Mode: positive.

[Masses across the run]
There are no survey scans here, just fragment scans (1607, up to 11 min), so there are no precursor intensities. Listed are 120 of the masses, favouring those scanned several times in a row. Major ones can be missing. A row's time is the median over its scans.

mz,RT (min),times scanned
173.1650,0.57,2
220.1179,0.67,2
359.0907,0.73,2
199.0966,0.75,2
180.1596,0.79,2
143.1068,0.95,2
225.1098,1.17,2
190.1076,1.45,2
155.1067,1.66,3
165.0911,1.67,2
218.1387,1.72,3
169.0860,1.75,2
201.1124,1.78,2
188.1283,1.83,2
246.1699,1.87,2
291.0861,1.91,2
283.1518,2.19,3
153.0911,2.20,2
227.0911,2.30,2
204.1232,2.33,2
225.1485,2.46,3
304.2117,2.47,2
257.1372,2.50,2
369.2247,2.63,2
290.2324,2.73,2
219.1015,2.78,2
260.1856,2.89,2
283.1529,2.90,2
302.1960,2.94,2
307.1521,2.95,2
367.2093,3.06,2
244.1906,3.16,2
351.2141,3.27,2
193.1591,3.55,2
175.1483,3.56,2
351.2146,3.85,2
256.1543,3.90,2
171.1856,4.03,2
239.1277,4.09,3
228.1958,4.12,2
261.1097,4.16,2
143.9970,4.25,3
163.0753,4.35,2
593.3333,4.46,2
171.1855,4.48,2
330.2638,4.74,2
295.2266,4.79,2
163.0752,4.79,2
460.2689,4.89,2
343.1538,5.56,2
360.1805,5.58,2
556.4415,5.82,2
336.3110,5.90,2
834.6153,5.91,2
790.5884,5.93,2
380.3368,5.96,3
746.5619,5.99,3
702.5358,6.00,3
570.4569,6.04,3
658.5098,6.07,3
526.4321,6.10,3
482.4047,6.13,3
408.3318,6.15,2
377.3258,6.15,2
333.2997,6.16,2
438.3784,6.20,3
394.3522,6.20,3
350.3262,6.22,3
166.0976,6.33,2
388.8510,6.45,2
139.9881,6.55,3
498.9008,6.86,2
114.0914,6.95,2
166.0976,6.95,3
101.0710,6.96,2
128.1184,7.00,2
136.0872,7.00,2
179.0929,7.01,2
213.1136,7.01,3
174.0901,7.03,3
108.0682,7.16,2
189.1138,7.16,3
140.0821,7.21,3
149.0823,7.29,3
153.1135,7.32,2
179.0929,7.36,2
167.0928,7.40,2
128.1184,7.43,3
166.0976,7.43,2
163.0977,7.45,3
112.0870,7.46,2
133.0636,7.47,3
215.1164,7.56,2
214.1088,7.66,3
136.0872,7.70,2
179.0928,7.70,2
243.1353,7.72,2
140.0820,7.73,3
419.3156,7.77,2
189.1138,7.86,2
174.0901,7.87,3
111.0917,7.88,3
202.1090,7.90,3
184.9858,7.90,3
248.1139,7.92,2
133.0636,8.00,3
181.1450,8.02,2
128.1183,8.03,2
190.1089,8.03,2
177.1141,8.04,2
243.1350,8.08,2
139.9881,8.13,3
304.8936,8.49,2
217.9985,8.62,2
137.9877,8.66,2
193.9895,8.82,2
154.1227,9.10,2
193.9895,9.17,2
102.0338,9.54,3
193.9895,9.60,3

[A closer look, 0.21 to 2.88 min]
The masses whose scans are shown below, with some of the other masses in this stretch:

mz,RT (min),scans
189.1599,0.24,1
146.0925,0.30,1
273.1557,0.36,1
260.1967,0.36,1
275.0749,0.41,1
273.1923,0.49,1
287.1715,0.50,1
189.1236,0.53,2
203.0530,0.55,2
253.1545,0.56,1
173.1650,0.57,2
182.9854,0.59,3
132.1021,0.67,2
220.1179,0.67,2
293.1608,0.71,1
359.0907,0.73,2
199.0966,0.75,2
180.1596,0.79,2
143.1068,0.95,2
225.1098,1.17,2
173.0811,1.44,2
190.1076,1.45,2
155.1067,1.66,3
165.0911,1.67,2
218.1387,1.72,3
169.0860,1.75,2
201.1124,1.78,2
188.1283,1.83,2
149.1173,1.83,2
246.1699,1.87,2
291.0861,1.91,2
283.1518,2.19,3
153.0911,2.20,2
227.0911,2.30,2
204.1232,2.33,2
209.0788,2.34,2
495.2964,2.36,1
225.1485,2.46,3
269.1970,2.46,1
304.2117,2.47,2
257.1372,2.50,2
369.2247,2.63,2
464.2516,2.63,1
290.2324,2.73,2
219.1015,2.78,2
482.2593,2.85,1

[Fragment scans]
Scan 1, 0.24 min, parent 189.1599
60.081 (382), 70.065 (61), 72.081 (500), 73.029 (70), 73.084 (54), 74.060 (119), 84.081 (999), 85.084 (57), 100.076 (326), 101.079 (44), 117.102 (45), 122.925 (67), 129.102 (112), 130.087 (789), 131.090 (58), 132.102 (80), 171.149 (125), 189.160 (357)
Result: Composition C9H21N2O2+; not identified further. This scan alone may not settle the call.
Peak formulas, by exact mass: 60.081 C3H10N+ | 70.065 C4H8N+ | 72.081 C4H10N+ | 73.029 C3H5O2+ | 74.060 C3H8NO+ | 84.081 C5H10N+ | 100.076 C5H10NO+ (C4H11NO lost) | 117.102 C5H13N2O+ (C4H8O lost) | 129.102 C6H13N2O+ (C3H8O lost) | 130.087 C6H12NO2+ (C3H9N lost) | 132.102 C6H14NO2+ (C3H7N lost) | 171.149 C9H19N2O+ (H2O lost) | 189.160 precursor

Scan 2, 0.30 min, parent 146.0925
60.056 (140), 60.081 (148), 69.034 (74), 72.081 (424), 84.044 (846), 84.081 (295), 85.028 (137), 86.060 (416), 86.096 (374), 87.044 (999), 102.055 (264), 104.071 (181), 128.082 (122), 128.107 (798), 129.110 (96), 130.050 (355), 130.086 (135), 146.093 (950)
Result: C5H12N3O2+; most likely C5H11N3O2 as [M+H]+. No structure assigned.
Peak formulas, by exact mass: 60.081 C3H10N+ (C2H2N2O2 lost) | 69.034 C4H5O+ (CH7N3O lost) | 72.081 C4H10N+ (CH2N2O2 lost) | 84.044 C4H6NO+ (CH6N2O lost) | 85.028 C4H5O2+ (CH7N3 lost) | 86.060 C4H8NO+ (CH4N2O lost) | 87.044 C4H7O2+ (CH5N3 lost) | 102.055 C4H8NO2+ (CH4N2 lost) | 104.071 C4H10NO2+ (CH2N2 lost) | 128.082 C5H10N3O+ (H2O lost) | 146.093 precursor
Structure candidates for C5H11N3O2 [M+H]+, most likely first: 4-guanidinobutanoic acid, NC(N)=NCCCC(=O)O, p=0.27 | none of these, p=0.73

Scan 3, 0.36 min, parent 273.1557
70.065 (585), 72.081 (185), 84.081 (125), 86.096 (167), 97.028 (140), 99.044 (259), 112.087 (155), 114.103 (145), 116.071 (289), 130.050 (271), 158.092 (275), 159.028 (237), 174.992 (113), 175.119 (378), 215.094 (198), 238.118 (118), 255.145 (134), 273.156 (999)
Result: C11H21N4O4+; most likely C11H20N4O4 as [M+H]+. No structure assigned.
Peak formulas, by exact mass: 70.065 C4H8N+ | 72.081 C4H10N+ | 84.081 C5H10N+ | 86.096 C5H12N+ | 97.028 C5H5O2+ | 99.044 C5H7O2+ | 112.087 C5H10N3+ | 114.103 C5H12N3+ | 116.071 C5H10NO2+ | 130.050 C5H8NO3+ | 158.092 C6H12N3O2+ | 159.028 C4H5N3O4+• | 175.119 C6H15N4O2+ (C5H6O2 lost) | 238.118 C11H16N3O3+ (H2O + NH3 lost) | 255.145 C11H19N4O3+ (H2O lost) | 273.156 precursor
Structure candidates for C11H20N4O4 [M+H]+, most likely first: CC(=O)CCC(=O)NC(CCCNC(=N)N)C(=O)O (in silico), p=0.12 | none of these, p=0.88

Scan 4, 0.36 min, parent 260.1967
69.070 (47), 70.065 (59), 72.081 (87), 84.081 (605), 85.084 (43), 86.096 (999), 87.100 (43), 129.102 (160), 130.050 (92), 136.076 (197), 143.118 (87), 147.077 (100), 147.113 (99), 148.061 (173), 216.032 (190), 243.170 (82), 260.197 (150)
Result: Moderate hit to Lysyl-Isoleucine, CCC(C)C(NC(=O)C(N)CCCCN)C(=O)O; C12H25N3O3 as [M+H]+. The formula is firmer than the structure.
Peak formulas, by exact mass: 69.070 C5H9+ | 70.065 C4H8N+ | 72.081 C4H10N+ | 84.081 C5H10N+ | 86.096 C5H12N+ | 129.102 C6H13N2O+ | 130.050 C5H8NO3+ | 143.118 C7H15N2O+ | 147.077 C5H11N2O3+ | 147.113 C6H15N2O2+ | 243.170 C12H23N2O3+ (NH3 lost) | 260.197 precursor

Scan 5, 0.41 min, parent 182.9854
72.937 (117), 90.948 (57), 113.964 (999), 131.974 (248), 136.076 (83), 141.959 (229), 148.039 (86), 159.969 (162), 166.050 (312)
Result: Likely inorganic or metal-containing ion.

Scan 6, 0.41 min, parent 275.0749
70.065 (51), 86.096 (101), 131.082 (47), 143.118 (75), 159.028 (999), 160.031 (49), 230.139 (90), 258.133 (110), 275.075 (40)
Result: Likely Deoxyinosine, O=c1[nH]cnc2c1ncn2C1CC(O)C(CO)O1 (C10H12N4O4, [M+Na]+).
Peak formulas, by exact mass: 70.065 C4H8N+ | 159.028 C5H4N4NaO+ | 275.075 precursor
Structure candidates for C10H12N4O4 [M+Na]+, most likely first: Deoxyinosine, O=c1[nH]cnc2c1ncn2C1CC(O)C(CO)O1, p=0.70 | none of these, p=0.30

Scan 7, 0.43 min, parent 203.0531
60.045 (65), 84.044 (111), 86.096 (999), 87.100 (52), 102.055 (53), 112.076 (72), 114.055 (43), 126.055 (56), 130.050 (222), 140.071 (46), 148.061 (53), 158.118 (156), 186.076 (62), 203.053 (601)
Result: Fragments with one fitting formula: 130.050 C5H8NO3+, 126.055 C6H8NO2+, 84.044 C4H6NO+, 60.045 C2H6NO+. No confident formula. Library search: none.

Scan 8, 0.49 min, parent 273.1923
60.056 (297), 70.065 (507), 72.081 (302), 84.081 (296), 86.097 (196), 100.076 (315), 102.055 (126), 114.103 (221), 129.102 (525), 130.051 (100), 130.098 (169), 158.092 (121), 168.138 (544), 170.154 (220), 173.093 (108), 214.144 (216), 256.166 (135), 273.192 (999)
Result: Tentative composition C12H25N4O3+.
Peak formulas, by exact mass: 70.065 C4H8N+ | 72.081 C4H10N+ | 84.081 C5H10N+ | 86.097 C5H12N+ | 100.076 C5H10NO+ | 102.055 C4H8NO2+ | 114.103 C5H12N3+ | 129.102 C6H13N2O+ | 130.051 C5H8NO3+ | 130.098 C5H12N3O+ | 158.092 C6H12N3O2+ | 168.138 C10H18NO+ | 170.154 C10H20NO+ | 173.093 C7H13N2O3+ | 214.144 C11H20NO3+ (CH5N3 lost) | 256.166 C12H22N3O3+ (NH3 lost) | 273.192 precursor

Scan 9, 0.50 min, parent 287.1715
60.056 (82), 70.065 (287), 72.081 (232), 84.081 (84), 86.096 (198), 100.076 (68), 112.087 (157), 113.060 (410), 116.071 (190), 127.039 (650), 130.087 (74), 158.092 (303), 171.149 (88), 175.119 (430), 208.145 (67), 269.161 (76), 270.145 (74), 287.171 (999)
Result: C12H23N4O4+; most likely C12H22N4O4 as [M+H]+. No structure assigned.
Peak formulas, by exact mass: 70.065 C4H8N+ | 72.081 C4H10N+ | 84.081 C5H10N+ | 86.096 C5H12N+ | 100.076 C5H10NO+ | 112.087 C5H10N3+ | 113.060 C6H9O2+ | 116.071 C5H10NO2+ | 127.039 C6H7O3+ | 130.087 C6H12NO2+ | 158.092 C6H12N3O2+ | 171.149 C9H19N2O+ | 175.119 C6H15N4O2+ | 208.145 C11H18N3O+ (CH5NO3 lost) | 269.161 C12H21N4O3+ (H2O lost) | 270.145 C12H20N3O4+ (NH3 lost) | 287.171 precursor
Structure candidates for C12H22N4O4 [M+H]+, most likely first: CC(=O)CCCC(=O)NC(CCCNC(=N)N)C(=O)O (in silico), p=0.12 | CCC(=O)CCC(=O)NC(CCCNC(=N)N)C(=O)O (in silico), p=0.03 | none of these, p=0.85

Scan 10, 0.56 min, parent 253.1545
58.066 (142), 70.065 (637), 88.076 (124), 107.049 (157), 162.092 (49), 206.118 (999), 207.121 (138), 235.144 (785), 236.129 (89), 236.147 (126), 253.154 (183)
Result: C13H21N2O3+; most likely C13H20N2O3 as [M+H]+. No structure assigned.
Peak formulas, by exact mass: 58.066 C3H8N+ | 70.065 C4H8N+ | 88.076 C4H10NO+ | 107.049 C7H7O+ | 162.092 C10H12NO+ (C3H9NO2 lost) | 206.118 C12H16NO2+ (CH5NO lost) | 235.144 C13H19N2O2+ (H2O lost) | 236.129 C13H18NO3+ (NH3 lost) | 253.154 precursor
Structure candidates for C13H20N2O3 [M+H]+, most likely first: NCCC(O)CNC(=O)CCc1ccc(O)cc1 (in silico), p=0.16 | 3-ethyl-6-[(4-hydroxyphenyl)methyl]piperazine-2,5-diol, CCC1NC(O)C(Cc2ccc(O)cc2)NC1O, p=0.06 | none of these, p=0.78

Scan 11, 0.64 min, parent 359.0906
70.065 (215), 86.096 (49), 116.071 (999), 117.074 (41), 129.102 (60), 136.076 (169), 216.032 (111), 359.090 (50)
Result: C14H19N2O7S+; most likely C14H18N2O7S as [M+H]+. No structure assigned.
Peak formulas, by exact mass: 70.065 C4H8N+ | 86.096 C5H12N+ | 116.071 C5H10NO2+ | 129.102 C6H13N2O+ | 136.076 C8H10NO+ | 216.032 C8H10NO4S+ | 359.090 precursor
Structure candidates for C14H18N2O7S [M+H]+, most likely first: NC(Cc1ccc(OS(=O)(=O)O)cc1)C(=O)N1CCCC1C(=O)O (in silico), p=0.21 | none of these, p=0.79

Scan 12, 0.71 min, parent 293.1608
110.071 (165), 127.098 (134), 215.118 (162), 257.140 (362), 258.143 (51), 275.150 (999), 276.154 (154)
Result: Level 4: C14H20N4O3 | [M+H]+.
Peak formulas, by exact mass: 110.071 C5H8N3+ | 127.098 C5H11N4+ | 215.118 C13H15N2O+ (CH6N2O2 lost) | 257.140 C14H17N4O+ (2 H2O lost) | 275.150 C14H19N4O2+ (H2O lost)

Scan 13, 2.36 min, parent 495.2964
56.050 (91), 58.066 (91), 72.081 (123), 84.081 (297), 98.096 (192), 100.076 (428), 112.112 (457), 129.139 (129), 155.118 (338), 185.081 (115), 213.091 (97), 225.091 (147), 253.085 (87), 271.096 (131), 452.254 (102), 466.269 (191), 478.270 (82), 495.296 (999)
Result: C28H39N4O4+; most likely C28H38N4O4 as [M+H]+. No structure assigned.
Peak formulas, by exact mass: 56.050 C3H6N+ | 58.066 C3H8N+ | 72.081 C4H10N+ | 84.081 C5H10N+ | 98.096 C6H12N+ | 100.076 C5H10NO+ | 112.112 C7H14N+ | 129.139 C7H17N2+ | 155.118 C8H15N2O+ | 185.081 C9H13O4+ | 213.091 C14H13O2+ | 225.091 C15H13O2+ | 253.085 C16H13O3+ | 271.096 C16H15O4+ | 452.254 C26H34N3O4+ (C2H5N lost) | 466.269 C27H36N3O4+ (CH3N lost) | 478.270 C28H36N3O4+ (NH3 lost) | 495.296 precursor
Structure candidates for C28H38N4O4 [M+H]+, most likely first: O=C1CC2NCCCNCCCCN(CCCN1)C(=O)CCc1ccc(O)c(c1)Oc1ccc2cc1 (in silico), p=0.17 | O=C1CC2NCCCNCCCCN(CCCN1)C(=O)C(Cc1ccc(O)cc1)c1cc2ccc1O (in silico), p=0.03 | none of these, p=0.80

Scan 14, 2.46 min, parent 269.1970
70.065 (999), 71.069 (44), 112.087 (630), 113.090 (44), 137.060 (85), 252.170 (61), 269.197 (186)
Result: Tentative composition C13H25N4O2+.
Peak formulas, by exact mass: 70.065 C4H8N+ | 112.087 C5H10N3+ | 137.060 C8H9O2+ | 252.170 C13H22N3O2+ (NH3 lost) | 269.197 precursor

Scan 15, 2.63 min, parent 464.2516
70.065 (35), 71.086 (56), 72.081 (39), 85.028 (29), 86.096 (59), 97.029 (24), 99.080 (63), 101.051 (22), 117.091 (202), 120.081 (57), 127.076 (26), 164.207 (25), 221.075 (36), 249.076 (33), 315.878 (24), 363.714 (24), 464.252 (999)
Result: C25H35N3NaO4+; most likely C25H35N3O4 as [M+Na]+. No structure assigned. Another ion of the same compound would help confirm this.
Peak formulas, by exact mass: 70.065 C4H8N+ | 71.086 C5H11+ | 72.081 C4H10N+ | 85.028 C4H5O2+ | 86.096 C5H12N+ | 97.029 C5H5O2+ | 99.080 C6H11O+ | 117.091 C6H13O2+ | 120.081 C8H10N+ | 127.076 C7H11O2+ | 464.252 precursor

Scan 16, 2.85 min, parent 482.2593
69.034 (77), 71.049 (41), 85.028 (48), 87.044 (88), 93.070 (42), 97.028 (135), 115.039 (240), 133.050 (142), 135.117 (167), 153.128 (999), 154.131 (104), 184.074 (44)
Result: C21H40NO11+; most likely C21H36O11 as [M+NH4]+. No structure assigned.
Peak formulas, by exact mass: 69.034 C4H5O+ | 71.049 C4H7O+ | 85.028 C4H5O2+ | 87.044 C4H7O2+ | 93.070 C7H9+ | 97.028 C5H5O2+ | 115.039 C5H7O3+ | 133.050 C5H9O4+ | 135.117 C10H15+ | 153.128 C10H17O+
Structure candidates for C21H36O11 [M+NH4]+, most likely first: C=CC1(C)CCC(C(C)(C)OC2OC(COC3OCC(O)(CO)C3O)C(O)C(O)C2O)O1, p=0.13 | CC1(C)C2CCC(O)(COC3OC(COC4OCC(O)(CO)C4O)C(O)C(O)C3O)C1C2, p=0.04 | CC1(C)OC2(C)CCC1CC2OC1OC(COC2OCC(O)(CO)C2O)C(O)C(O)C1O, p=0.04 | Linalool oxide D 3-[apiosyl-(1->6)-glucoside], C=CC1(C)CCC(OC2OC(COC3OCC(O)(CO)C3O)C(O)C(O)C2O)C(C)(C)O1, p=0.04 | none of these, p=0.75

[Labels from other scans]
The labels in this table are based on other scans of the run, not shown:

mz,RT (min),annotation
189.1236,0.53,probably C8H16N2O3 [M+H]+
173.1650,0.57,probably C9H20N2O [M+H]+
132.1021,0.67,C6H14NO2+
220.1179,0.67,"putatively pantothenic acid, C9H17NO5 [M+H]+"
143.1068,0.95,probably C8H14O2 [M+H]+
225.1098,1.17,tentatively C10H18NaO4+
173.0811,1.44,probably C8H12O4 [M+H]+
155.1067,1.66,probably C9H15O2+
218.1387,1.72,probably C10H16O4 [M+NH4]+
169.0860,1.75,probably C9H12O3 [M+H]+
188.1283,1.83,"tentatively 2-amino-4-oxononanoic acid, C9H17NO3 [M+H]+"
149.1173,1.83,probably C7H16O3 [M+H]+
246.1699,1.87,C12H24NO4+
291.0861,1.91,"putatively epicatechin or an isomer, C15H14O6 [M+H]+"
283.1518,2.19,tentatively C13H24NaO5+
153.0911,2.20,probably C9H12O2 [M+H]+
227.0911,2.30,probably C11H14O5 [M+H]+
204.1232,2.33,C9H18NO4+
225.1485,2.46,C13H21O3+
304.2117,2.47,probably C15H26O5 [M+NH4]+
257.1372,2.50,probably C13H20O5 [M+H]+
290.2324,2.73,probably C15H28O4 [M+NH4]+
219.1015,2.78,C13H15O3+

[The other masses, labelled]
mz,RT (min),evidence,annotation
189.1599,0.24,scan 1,probably C9H21N2O2+
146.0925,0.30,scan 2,probably C5H11N3O2 [M+H]+
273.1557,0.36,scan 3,probably C11H20N4O4 [M+H]+
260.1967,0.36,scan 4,"tentatively Lysyl-Isoleucine or an isomer, C12H25N3O3 [M+H]+"
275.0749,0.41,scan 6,"likely Deoxyinosine, C10H12N4O4 [M+Na]+"
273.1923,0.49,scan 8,tentatively C12H25N4O3+
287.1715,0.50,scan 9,probably C12H22N4O4 [M+H]+
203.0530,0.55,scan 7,unassigned
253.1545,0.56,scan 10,probably C13H20N2O3 [M+H]+
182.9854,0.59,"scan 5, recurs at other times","probably an inorganic or metal-containing ion (perhaps background, or a peak's tail)"
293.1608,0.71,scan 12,probably C14H20N4O3 [M+H]+
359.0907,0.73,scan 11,probably C14H18N2O7S [M+H]+
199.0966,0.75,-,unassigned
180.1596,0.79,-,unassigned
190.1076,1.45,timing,probably [M+NH4]+ of the molecule that gives 173.0811 (C8H12O4)
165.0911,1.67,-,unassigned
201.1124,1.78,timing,probably [M+H]+ of the molecule that gives 218.1387 (C10H16O4)
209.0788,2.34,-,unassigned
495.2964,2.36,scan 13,probably C28H38N4O4 [M+H]+
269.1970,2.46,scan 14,tentatively C13H25N4O2+
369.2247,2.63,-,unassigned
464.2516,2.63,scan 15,probably C25H35N3O4 [M+Na]+
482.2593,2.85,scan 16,probably C21H36O11 [M+NH4]+

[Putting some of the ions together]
- At 1.44 min, 2 masses probably come from one molecule, C8H12O4: 173.0811 [M+H]+ and 190.1076 [M+NH4]+.
- At 1.72 min, 2 masses probably come from one molecule, C10H16O4: 218.1387 [M+NH4]+ and 201.1124 [M+H]+.